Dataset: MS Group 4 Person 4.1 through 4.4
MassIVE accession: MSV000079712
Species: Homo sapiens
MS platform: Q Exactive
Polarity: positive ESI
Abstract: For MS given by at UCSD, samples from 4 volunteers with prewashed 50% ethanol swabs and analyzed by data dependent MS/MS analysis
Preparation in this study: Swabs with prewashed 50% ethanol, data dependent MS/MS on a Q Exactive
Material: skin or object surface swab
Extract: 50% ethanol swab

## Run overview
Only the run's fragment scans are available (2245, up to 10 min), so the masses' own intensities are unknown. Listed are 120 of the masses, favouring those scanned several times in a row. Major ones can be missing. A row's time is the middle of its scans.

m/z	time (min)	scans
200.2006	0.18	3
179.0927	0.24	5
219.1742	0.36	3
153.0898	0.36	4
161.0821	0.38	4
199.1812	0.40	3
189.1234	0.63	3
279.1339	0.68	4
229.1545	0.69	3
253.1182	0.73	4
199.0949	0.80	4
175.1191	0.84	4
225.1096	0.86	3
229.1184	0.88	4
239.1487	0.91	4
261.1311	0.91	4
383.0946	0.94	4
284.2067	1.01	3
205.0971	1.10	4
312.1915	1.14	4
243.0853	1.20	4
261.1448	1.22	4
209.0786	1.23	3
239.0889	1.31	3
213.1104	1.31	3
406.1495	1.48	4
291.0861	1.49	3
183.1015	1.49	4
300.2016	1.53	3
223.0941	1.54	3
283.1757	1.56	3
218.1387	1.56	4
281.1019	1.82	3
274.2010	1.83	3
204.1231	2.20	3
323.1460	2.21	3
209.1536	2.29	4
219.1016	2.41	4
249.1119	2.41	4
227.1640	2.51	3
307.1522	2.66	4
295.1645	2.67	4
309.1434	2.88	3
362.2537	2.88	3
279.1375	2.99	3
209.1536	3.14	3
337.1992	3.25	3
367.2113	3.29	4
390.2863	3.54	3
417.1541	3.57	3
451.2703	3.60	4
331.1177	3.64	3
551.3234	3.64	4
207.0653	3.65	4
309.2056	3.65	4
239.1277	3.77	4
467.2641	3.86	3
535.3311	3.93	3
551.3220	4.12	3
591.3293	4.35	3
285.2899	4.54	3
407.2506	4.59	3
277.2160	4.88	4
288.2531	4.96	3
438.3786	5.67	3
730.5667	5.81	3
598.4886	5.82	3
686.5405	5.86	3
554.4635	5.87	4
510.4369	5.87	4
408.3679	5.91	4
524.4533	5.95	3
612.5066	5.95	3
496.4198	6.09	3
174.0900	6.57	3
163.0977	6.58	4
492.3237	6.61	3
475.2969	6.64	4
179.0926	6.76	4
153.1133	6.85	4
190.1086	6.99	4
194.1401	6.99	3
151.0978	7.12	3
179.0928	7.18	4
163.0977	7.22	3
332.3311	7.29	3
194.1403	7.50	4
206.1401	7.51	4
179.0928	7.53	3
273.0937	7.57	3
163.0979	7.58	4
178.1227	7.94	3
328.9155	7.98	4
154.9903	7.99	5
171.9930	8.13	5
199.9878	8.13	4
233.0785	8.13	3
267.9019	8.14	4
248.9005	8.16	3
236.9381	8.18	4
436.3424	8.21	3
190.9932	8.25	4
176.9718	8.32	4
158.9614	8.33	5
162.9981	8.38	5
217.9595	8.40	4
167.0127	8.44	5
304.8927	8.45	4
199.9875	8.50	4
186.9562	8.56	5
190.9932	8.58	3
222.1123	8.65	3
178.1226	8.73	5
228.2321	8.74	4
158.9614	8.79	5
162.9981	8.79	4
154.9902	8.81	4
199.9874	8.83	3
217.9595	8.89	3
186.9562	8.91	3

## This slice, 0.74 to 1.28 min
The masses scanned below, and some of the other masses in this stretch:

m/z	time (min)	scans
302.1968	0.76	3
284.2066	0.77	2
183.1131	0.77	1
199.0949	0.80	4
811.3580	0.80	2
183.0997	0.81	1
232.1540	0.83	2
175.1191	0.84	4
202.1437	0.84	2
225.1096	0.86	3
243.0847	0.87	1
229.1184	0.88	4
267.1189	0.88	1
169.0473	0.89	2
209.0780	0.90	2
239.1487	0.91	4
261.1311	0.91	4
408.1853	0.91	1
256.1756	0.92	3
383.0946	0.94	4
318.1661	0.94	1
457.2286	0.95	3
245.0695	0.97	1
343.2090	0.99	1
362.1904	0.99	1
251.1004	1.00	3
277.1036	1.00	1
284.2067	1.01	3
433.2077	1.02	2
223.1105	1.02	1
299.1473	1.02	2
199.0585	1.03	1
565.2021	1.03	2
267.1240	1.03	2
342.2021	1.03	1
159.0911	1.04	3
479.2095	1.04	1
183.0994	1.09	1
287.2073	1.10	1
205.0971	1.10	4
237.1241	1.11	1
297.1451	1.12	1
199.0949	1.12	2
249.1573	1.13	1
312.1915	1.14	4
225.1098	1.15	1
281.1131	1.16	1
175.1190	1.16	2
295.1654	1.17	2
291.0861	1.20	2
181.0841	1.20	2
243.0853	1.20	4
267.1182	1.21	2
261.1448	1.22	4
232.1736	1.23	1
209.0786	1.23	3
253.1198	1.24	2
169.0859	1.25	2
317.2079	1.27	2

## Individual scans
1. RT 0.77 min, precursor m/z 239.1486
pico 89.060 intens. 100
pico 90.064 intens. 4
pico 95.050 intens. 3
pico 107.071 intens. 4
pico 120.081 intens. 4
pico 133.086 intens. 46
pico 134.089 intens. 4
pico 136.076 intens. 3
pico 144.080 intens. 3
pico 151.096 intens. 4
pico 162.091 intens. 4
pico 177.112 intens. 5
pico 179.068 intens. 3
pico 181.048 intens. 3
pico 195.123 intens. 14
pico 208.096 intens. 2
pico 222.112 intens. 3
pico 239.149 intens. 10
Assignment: Likely pentaethylene glycol, OCCOCCOCCOCCOCCO (C10H22O6, [M+H]+). Likely class: Organooxygen compounds.
Annotated peaks:
  m/z 89.060 C4H9O2+ (*CCOCCO)
  m/z 133.086 C6H13O3+ (*CCOCCOCCO)
  m/z 151.096 C6H15O4+ (*OCCOCCOCCO)
  m/z 177.112 C8H17O4+ (*CCOCCOCCOCCO)
  m/z 195.123 C8H19O5+
  m/z 239.149 precursor
Candidates for C10H22O6 [M+H]+, with the chance of each:
  77% pentaethylene glycol, OCCOCCOCCOCCOCCO
  23% other

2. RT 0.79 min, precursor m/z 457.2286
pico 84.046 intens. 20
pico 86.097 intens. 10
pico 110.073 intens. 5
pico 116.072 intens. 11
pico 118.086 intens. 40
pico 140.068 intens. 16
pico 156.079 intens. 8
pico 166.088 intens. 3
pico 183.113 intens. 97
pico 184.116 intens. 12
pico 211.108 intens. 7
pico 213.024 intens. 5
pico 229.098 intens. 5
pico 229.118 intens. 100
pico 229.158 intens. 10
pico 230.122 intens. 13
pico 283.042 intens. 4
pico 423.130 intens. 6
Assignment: Tentative composition C20H33N4O8+. Likely class: Carboxylic acids and derivatives.
Annotated peaks:
  m/z 86.097 C5H12N+
  m/z 118.086 C5H12NO2+
  m/z 183.113 C9H15N2O2+
  m/z 211.108 C10H15N2O3+
  m/z 229.098 C13H13N2O2+
  m/z 229.118 C10H17N2O4+
  m/z 229.158 C16H21O+

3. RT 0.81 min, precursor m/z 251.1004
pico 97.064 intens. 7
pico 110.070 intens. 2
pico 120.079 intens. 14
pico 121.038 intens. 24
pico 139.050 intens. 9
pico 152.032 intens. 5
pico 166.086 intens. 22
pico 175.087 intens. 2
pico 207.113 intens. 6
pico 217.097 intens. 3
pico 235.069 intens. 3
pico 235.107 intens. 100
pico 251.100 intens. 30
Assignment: Ion formula C10H16N2NaO4+; adduct and structure open. Another ion of the same compound would help confirm this.

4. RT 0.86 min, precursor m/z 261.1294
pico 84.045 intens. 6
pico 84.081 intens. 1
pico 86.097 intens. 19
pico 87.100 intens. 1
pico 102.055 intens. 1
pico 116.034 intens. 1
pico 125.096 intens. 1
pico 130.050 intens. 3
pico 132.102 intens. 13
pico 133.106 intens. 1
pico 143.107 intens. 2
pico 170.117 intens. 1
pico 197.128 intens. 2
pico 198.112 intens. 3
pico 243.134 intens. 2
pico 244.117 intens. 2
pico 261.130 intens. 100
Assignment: Elutes with scan 1, and the two masses fit one molecule, C10H22O6, as [M+H]+ there and [M+Na]+ here. Without that clue: Fragments with one fitting formula: 125.096 C8H13O+.

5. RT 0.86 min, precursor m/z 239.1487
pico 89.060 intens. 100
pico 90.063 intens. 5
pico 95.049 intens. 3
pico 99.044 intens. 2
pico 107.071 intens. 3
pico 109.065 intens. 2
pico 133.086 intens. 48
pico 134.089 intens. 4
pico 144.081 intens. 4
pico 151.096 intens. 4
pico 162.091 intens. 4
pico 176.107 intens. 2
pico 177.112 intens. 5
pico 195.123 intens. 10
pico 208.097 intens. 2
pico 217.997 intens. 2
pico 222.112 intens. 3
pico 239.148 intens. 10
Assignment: Ion formula C10H23O6+; adduct and structure open. Likely class: Organooxygen compounds. May be an in-source fragment.
Annotated peaks:
  m/z 89.060 C4H9O2+
  m/z 133.086 C6H13O3+
  m/z 177.112 C8H17O4+
  m/z 195.123 C8H19O5+
  m/z 239.148 precursor

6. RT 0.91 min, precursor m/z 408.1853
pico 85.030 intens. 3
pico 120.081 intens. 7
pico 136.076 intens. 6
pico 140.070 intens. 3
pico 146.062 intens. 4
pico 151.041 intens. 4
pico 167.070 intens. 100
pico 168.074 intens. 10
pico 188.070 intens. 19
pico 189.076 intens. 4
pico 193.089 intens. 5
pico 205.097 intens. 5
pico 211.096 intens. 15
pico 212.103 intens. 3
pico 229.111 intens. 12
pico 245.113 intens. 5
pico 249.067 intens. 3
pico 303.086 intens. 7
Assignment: Ion C17H30NO10+, likely [M+NH4]+ of C17H26O10; structure open. This scan alone may not settle the call.
Annotated peaks:
  m/z 167.070 C9H11O3+
  m/z 188.070 C11H10NO2+
  m/z 211.096 C11H15O4+
  m/z 229.111 C14H15NO2+•
Candidates for C17H26O10 [M+NH4]+, with the chance of each:
  47% COc1cc(CC(O)CO)cc(OC)c1OC1OC(CO)C(O)C(O)C1O
  9% Todatriol glucoside, COc1cc(CC(O)COC2OC(CO)C(O)C(O)C2O)cc(O)c1OC
  6% COc1cc(CC(O)COC2OC(CO)C(O)C(O)C2O)cc(OC)c1O
  38% other

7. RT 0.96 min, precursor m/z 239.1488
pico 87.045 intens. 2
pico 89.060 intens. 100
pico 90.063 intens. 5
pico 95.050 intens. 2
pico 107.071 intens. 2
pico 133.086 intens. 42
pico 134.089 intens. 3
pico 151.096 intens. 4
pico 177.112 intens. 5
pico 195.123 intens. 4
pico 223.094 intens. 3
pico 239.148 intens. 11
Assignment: Ion formula C10H23O6+; adduct and structure open. Likely class: Organooxygen compounds. May be an in-source fragment.
Annotated peaks:
  m/z 89.060 C4H9O2+
  m/z 133.086 C6H13O3+
  m/z 177.112 C8H17O4+
  m/z 195.123 C8H19O5+
  m/z 239.148 precursor

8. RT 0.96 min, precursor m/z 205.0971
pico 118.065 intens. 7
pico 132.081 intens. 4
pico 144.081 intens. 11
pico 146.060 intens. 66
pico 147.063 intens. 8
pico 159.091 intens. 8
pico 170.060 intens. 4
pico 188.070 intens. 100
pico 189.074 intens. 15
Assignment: Level 2: Tryptophan | C11H12N2O2 | [M+H]+ | c1(CC(N)C(=O)O)c[nH]c2ccccc12 Could also be O=C(O)CNCc1c[nH]c2ccccc12.
Annotated peaks:
  m/z 118.065 C8H8N+
  m/z 132.081 C9H10N+
  m/z 144.081 C10H10N+
  m/z 146.060 C9H8NO+
  m/z 159.091 C10H11N2+
  m/z 170.060 C11H8NO+
  m/z 188.070 C11H10NO2+

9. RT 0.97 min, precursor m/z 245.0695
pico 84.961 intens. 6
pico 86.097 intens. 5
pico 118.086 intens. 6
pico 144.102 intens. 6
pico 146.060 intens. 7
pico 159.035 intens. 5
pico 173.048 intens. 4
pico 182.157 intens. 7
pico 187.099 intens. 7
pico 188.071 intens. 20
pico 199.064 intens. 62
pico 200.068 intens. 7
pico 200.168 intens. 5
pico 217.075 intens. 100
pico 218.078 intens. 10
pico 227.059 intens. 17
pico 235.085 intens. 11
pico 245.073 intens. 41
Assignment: Reads as metal adduct ion. This scan alone may not settle the call.

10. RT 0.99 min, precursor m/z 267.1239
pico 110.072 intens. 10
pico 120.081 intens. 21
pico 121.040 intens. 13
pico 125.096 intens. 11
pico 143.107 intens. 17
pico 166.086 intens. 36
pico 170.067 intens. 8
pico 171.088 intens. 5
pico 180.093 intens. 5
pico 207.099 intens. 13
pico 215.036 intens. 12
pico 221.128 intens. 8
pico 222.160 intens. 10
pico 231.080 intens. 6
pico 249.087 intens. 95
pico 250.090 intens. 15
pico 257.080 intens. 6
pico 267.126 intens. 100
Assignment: Fragments with one fitting formula: 143.107 C8H15O2+, 125.096 C8H13O+, 120.081 C8H10N+. Commonly read as 120.081 (phenylalanine immonium), though other structures fit.

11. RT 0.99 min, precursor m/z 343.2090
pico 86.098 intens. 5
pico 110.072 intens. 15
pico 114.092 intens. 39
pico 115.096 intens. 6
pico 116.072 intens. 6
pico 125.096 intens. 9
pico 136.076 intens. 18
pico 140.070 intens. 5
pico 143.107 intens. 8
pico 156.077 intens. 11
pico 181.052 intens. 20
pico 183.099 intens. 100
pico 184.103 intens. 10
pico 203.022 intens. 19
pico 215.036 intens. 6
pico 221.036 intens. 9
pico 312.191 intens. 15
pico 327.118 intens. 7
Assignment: Tentative composition C16H32NaO6+.

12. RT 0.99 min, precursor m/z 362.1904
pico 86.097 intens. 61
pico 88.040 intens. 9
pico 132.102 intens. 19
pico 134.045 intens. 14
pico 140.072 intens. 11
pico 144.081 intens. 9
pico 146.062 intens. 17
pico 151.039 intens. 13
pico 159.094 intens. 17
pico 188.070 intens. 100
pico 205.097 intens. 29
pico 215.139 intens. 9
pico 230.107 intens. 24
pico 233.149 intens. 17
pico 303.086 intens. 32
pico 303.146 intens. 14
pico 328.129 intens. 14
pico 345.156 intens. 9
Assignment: Precursor loses C5H7NO3 to 233.149. Fragments with one fitting formula: 144.081 C10H10N+, 132.102 C6H14NO2+, 88.040 C3H6NO2+, 86.097 C5H12N+. Commonly read as 86.097 (leucine or isoleucine immonium), though other structures fit.

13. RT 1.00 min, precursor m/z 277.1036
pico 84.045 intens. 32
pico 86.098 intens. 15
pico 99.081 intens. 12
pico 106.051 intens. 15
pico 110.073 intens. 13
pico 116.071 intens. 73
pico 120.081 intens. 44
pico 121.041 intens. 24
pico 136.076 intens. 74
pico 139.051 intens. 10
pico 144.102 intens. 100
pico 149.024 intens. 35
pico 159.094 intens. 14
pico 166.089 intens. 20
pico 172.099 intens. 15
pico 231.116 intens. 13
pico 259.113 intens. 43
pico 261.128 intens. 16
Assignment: Fragments with one fitting formula: 144.102 C7H14NO2+, 116.071 C5H10NO2+, 84.045 C4H6NO+. Commonly read as 84.045 (glutamate or glutamine fragment), though other structures fit. Ranked ion formulas (unconfirmed): C10H17N2O7+ 0.14.

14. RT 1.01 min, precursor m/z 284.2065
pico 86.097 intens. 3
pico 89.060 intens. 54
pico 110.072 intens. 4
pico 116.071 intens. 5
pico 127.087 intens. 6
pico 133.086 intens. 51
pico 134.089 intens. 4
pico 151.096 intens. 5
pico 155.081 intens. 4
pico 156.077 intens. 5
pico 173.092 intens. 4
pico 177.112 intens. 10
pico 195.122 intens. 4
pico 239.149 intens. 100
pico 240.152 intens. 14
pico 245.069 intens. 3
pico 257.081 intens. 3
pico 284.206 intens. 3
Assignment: [M+NH4]+ of C12H26O6; best candidate, uncertain: 3,6,9,12,15-Pentaoxaheptadecan-1-ol, CCOCCOCCOCCOCCOCCO. Likely class: Organooxygen compounds.
Annotated peaks:
  m/z 89.060 C4H9O2+
  m/z 133.086 C6H13O3+
  m/z 151.096 C6H15O4+
  m/z 239.149 C10H23O6+
  m/z 284.206 precursor
Candidates for C12H26O6 [M+NH4]+, with the chance of each:
  53% 3,6,9,12,15-Pentaoxaheptadecan-1-ol, CCOCCOCCOCCOCCOCCO
  47% other

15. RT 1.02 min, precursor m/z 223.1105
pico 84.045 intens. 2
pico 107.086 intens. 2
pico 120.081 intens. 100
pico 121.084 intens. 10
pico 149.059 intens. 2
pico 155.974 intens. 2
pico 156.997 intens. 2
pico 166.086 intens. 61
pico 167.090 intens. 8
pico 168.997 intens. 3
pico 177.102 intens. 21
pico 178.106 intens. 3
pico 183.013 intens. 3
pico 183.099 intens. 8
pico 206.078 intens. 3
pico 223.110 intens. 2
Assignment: Tentatively Glycyl-phenylalanine, NCC(=O)NC(Cc1ccccc1)C(=O)O or a related isomer (C11H14N2O3, [M+H]+).
Annotated peaks:
  m/z 120.081 C8H10N+
  m/z 166.086 C9H12NO2+
  m/z 177.102 C10H13N2O+
  m/z 223.110 precursor
Candidates for C11H14N2O3 [M+H]+, with the chance of each:
  11% Glycyl-phenylalanine, NCC(=O)NC(Cc1ccccc1)C(=O)O
  89% other

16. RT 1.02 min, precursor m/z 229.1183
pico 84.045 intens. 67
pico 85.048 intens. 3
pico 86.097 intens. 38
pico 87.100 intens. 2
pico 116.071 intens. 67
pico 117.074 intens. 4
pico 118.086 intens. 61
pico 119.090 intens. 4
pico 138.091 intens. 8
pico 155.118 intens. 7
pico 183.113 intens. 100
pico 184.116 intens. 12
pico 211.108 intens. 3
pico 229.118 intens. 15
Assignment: Level 3: C10H16N2O4 | [M+H]+ | Pyroglutamylvaline or isomer | CC(C)C(NC(=O)C1CCC(=O)N1)C(=O)O. Class: Carboxylic acids and derivatives.
Annotated peaks:
  m/z 84.045 C4H6NO+
  m/z 86.097 C5H12N+
  m/z 116.071 C5H10NO2+
  m/z 118.086 C5H12NO2+
  m/z 138.091 C8H12NO+
  m/z 155.118 C8H15N2O+
  m/z 183.113 C9H15N2O2+
  m/z 211.108 C10H15N2O3+
  m/z 229.118 precursor

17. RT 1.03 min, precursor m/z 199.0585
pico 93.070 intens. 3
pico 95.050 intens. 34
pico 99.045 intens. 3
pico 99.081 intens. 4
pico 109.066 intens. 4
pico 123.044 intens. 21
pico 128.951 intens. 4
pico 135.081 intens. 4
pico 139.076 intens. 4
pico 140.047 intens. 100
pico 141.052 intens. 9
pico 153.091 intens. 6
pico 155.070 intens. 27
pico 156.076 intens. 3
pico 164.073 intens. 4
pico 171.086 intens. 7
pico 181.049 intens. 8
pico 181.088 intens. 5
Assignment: Fragments with one fitting formula: 123.044 C7H7O2+, 95.050 C6H7O+.

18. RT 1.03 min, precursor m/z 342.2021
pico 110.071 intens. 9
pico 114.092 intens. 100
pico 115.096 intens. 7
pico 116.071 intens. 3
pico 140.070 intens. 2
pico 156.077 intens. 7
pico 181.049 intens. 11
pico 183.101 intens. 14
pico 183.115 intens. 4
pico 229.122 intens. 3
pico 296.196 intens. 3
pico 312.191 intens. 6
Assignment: Tentative composition C16H28N3O5+. The call may need more than this one scan.
Annotated peaks:
  m/z 110.071 C5H8N3+
  m/z 114.092 C6H12NO+
  m/z 156.077 C6H10N3O2+
  m/z 181.049 C9H9O4+
  m/z 183.101 C10H15O3+
  m/z 312.191 C15H26N3O4+

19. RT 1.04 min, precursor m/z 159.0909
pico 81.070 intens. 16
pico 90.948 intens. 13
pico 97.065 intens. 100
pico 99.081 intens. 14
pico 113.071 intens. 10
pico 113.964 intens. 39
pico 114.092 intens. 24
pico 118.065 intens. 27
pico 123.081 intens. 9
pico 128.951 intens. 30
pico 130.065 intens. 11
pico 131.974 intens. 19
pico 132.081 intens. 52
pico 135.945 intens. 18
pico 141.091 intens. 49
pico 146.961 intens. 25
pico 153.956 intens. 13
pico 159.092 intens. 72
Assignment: Tentative composition C10H11N2+. This scan alone may not settle the call. Some main peaks are unassigned, so the spectrum may be mixed.

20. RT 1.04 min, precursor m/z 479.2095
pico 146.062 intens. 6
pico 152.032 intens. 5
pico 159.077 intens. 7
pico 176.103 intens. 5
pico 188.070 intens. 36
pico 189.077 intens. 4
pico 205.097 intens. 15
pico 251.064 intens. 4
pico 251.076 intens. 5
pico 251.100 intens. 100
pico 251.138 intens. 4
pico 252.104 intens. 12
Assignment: Tentative composition C20H32N4NaO8+.
Annotated peaks:
  m/z 152.032 C5H7NNaO3+
  m/z 159.077 C6H11N2O3+
  m/z 176.103 C6H14N3O3+
  m/z 188.070 C11H10NO2+
  m/z 205.097 C11H13N2O2+
  m/z 251.100 C10H16N2NaO4+

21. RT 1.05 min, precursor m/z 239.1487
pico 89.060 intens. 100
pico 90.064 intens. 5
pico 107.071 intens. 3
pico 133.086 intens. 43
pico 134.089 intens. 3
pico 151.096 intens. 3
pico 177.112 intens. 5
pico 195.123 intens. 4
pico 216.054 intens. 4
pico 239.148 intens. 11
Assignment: Ion formula C10H23O6+; adduct and structure open. Likely class: Organooxygen compounds. May be an in-source fragment.
Annotated peaks:
  m/z 89.060 C4H9O2+
  m/z 133.086 C6H13O3+
  m/z 177.112 C8H17O4+
  m/z 239.148 precursor

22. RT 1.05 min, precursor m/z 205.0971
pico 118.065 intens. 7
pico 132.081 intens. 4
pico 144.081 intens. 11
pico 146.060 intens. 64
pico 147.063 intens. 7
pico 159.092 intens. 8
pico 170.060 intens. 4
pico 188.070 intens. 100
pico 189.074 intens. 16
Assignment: Putatively Tryptophan (C11H12N2O2, [M+H]+): NC(Cc1c[nH]c2ccccc12)C(=O)O The spectrum does not separate it from O=C(O)CNCc1c[nH]c2ccccc12. Belongs to Organoheterocyclic compounds / Indoles and derivatives.
Annotated peaks:
  m/z 118.065 C8H8N+
  m/z 132.081 C9H10N+
  m/z 144.081 C10H10N+
  m/z 146.060 C9H8NO+
  m/z 159.092 C10H11N2+
  m/z 170.060 C11H8NO+
  m/z 188.070 C11H10NO2+

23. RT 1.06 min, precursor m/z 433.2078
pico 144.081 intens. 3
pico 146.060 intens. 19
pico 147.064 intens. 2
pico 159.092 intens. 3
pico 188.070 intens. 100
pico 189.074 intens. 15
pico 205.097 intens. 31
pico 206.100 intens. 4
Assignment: Ion C21H29N4O6+, likely [M+H]+ of C21H28N4O6; structure open.
Annotated peaks:
  m/z 146.060 C9H8NO+
  m/z 188.070 C11H10NO2+
  m/z 205.097 C11H13N2O2+

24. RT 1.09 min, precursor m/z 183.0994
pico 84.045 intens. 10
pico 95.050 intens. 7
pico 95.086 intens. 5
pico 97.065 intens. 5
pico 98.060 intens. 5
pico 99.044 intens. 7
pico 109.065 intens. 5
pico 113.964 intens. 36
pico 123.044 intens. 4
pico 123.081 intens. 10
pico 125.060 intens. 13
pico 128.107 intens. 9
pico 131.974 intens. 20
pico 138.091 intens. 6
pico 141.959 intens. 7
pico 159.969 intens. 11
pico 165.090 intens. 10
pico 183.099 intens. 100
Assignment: Ion formula C6H11N6O+; adduct and structure open.

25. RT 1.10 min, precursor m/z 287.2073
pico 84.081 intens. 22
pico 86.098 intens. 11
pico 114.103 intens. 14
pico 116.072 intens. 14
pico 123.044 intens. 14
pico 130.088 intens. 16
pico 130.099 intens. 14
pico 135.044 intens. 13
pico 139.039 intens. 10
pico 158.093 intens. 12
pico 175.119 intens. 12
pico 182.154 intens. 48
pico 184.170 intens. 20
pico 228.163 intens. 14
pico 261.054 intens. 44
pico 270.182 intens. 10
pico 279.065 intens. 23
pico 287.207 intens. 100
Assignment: Precursor loses NH3 to 270.182. Fragments with one fitting formula: 158.093 C6H12N3O2+, 84.081 C5H10N+. Commonly read as 84.081 (lysine or pipecolate immonium), though other structures fit.

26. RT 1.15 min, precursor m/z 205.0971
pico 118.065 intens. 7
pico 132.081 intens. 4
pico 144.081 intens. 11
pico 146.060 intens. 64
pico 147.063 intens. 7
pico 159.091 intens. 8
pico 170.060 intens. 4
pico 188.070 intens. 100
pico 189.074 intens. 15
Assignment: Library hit: Tryptophan; C11H12N2O2; [M+H]+; NC(Cc1c[nH]c2ccccc12)C(=O)O. Ambiguous: O=C(O)CNCc1c[nH]c2ccccc12 fits too.
Annotated peaks:
  m/z 118.065 C8H8N+
  m/z 132.081 C9H10N+
  m/z 144.081 C10H10N+
  m/z 146.060 C9H8NO+
  m/z 159.091 C10H11N2+
  m/z 170.060 C11H8NO+
  m/z 188.070 C11H10NO2+

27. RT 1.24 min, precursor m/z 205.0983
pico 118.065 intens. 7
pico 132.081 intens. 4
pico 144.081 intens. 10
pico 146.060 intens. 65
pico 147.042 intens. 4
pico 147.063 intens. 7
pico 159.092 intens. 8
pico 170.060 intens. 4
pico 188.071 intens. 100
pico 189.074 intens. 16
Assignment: [M+H]+, C11H12N2O2, NC(Cc1c[nH]c2ccccc12)C(=O)O, Tryptophan [level 2] Could also be O=C(O)CNCc1c[nH]c2ccccc12.
Annotated peaks:
  m/z 118.065 C8H8N+
  m/z 132.081 C9H10N+
  m/z 144.081 C10H10N+
  m/z 146.060 C9H8NO+
  m/z 159.092 C10H11N2+
  m/z 170.060 C11H8NO+
  m/z 188.071 C11H10NO2+

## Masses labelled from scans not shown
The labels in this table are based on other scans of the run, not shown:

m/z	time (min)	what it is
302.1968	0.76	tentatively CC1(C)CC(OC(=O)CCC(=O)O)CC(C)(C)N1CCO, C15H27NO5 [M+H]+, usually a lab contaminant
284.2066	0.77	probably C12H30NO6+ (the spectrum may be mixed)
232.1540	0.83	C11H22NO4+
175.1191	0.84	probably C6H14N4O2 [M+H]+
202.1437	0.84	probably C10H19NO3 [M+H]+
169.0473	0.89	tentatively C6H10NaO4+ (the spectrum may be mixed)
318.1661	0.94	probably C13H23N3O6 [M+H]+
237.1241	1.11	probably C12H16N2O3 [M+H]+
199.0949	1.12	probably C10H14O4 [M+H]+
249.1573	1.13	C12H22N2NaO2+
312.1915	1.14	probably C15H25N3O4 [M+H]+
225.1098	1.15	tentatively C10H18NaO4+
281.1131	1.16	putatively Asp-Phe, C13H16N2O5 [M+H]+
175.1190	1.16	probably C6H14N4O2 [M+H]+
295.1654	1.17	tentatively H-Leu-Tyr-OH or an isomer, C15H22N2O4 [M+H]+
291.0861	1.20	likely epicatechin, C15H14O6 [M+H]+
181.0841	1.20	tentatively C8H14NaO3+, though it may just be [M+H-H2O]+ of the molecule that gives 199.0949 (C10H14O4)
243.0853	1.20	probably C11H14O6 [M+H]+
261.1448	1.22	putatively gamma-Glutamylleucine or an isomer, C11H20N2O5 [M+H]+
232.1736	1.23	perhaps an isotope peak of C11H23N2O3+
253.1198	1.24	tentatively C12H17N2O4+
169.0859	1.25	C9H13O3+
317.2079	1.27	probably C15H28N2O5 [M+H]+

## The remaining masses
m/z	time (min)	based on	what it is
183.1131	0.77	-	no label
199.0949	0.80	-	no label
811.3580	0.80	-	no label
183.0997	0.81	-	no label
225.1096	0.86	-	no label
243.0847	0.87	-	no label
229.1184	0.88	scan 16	tentatively Pyroglutamylvaline or an isomer, C10H16N2O4 [M+H]+
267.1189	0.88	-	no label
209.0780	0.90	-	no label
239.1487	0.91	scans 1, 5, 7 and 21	likely pentaethylene glycol, C10H22O6 [M+H]+, usually a lab contaminant
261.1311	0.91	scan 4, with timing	probably [M+Na]+ of the molecule that gives 239.1487 (likely pentaethylene glycol), usually a lab contaminant
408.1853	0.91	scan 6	probably C17H26O10 [M+NH4]+
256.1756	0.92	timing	probably [M+NH4]+ of the molecule that gives 239.1487 (likely pentaethylene glycol), usually a lab contaminant
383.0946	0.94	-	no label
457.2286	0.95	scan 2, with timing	probably [2M+H]+ of the molecule that gives 229.1184 (tentatively Pyroglutamylvaline or an isomer)
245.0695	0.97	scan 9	probably a metal adduct ion
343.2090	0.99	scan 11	tentatively C16H32NaO6+
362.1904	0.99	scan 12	no label
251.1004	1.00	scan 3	probably C10H16N2NaO4+
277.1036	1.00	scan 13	no label
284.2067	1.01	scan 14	tentatively 3,6,9,12,15-Pentaoxaheptadecan-1-ol, C12H26O6 [M+NH4]+, usually a lab contaminant
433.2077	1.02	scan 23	probably C21H28N4O6 [M+H]+
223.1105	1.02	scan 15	tentatively Glycyl-phenylalanine or an isomer, C11H14N2O3 [M+H]+
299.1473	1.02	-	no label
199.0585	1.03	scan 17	no label
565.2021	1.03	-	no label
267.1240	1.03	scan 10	no label
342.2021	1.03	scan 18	tentatively C16H28N3O5+
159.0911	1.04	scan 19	tentatively C10H11N2+ (the spectrum may be mixed)
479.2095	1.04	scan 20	tentatively C20H32N4NaO8+
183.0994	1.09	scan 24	probably C6H11N6O+
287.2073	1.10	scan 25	no label
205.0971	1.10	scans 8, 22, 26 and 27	putatively Tryptophan or an isomer, C11H12N2O2 [M+H]+
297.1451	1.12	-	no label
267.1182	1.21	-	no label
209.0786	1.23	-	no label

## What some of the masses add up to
- At 0.88 min, 2 masses probably come from one molecule, tentatively Pyroglutamylvaline or an isomer (C10H16N2O4): 229.1184 [M+H]+ and 457.2286 [2M+H]+.
- At 0.91 min, 3 masses probably come from one molecule, likely pentaethylene glycol (C10H22O6), usually a lab contaminant: 239.1487 [M+H]+, 261.1311 [M+Na]+ and 256.1756 [M+NH4]+.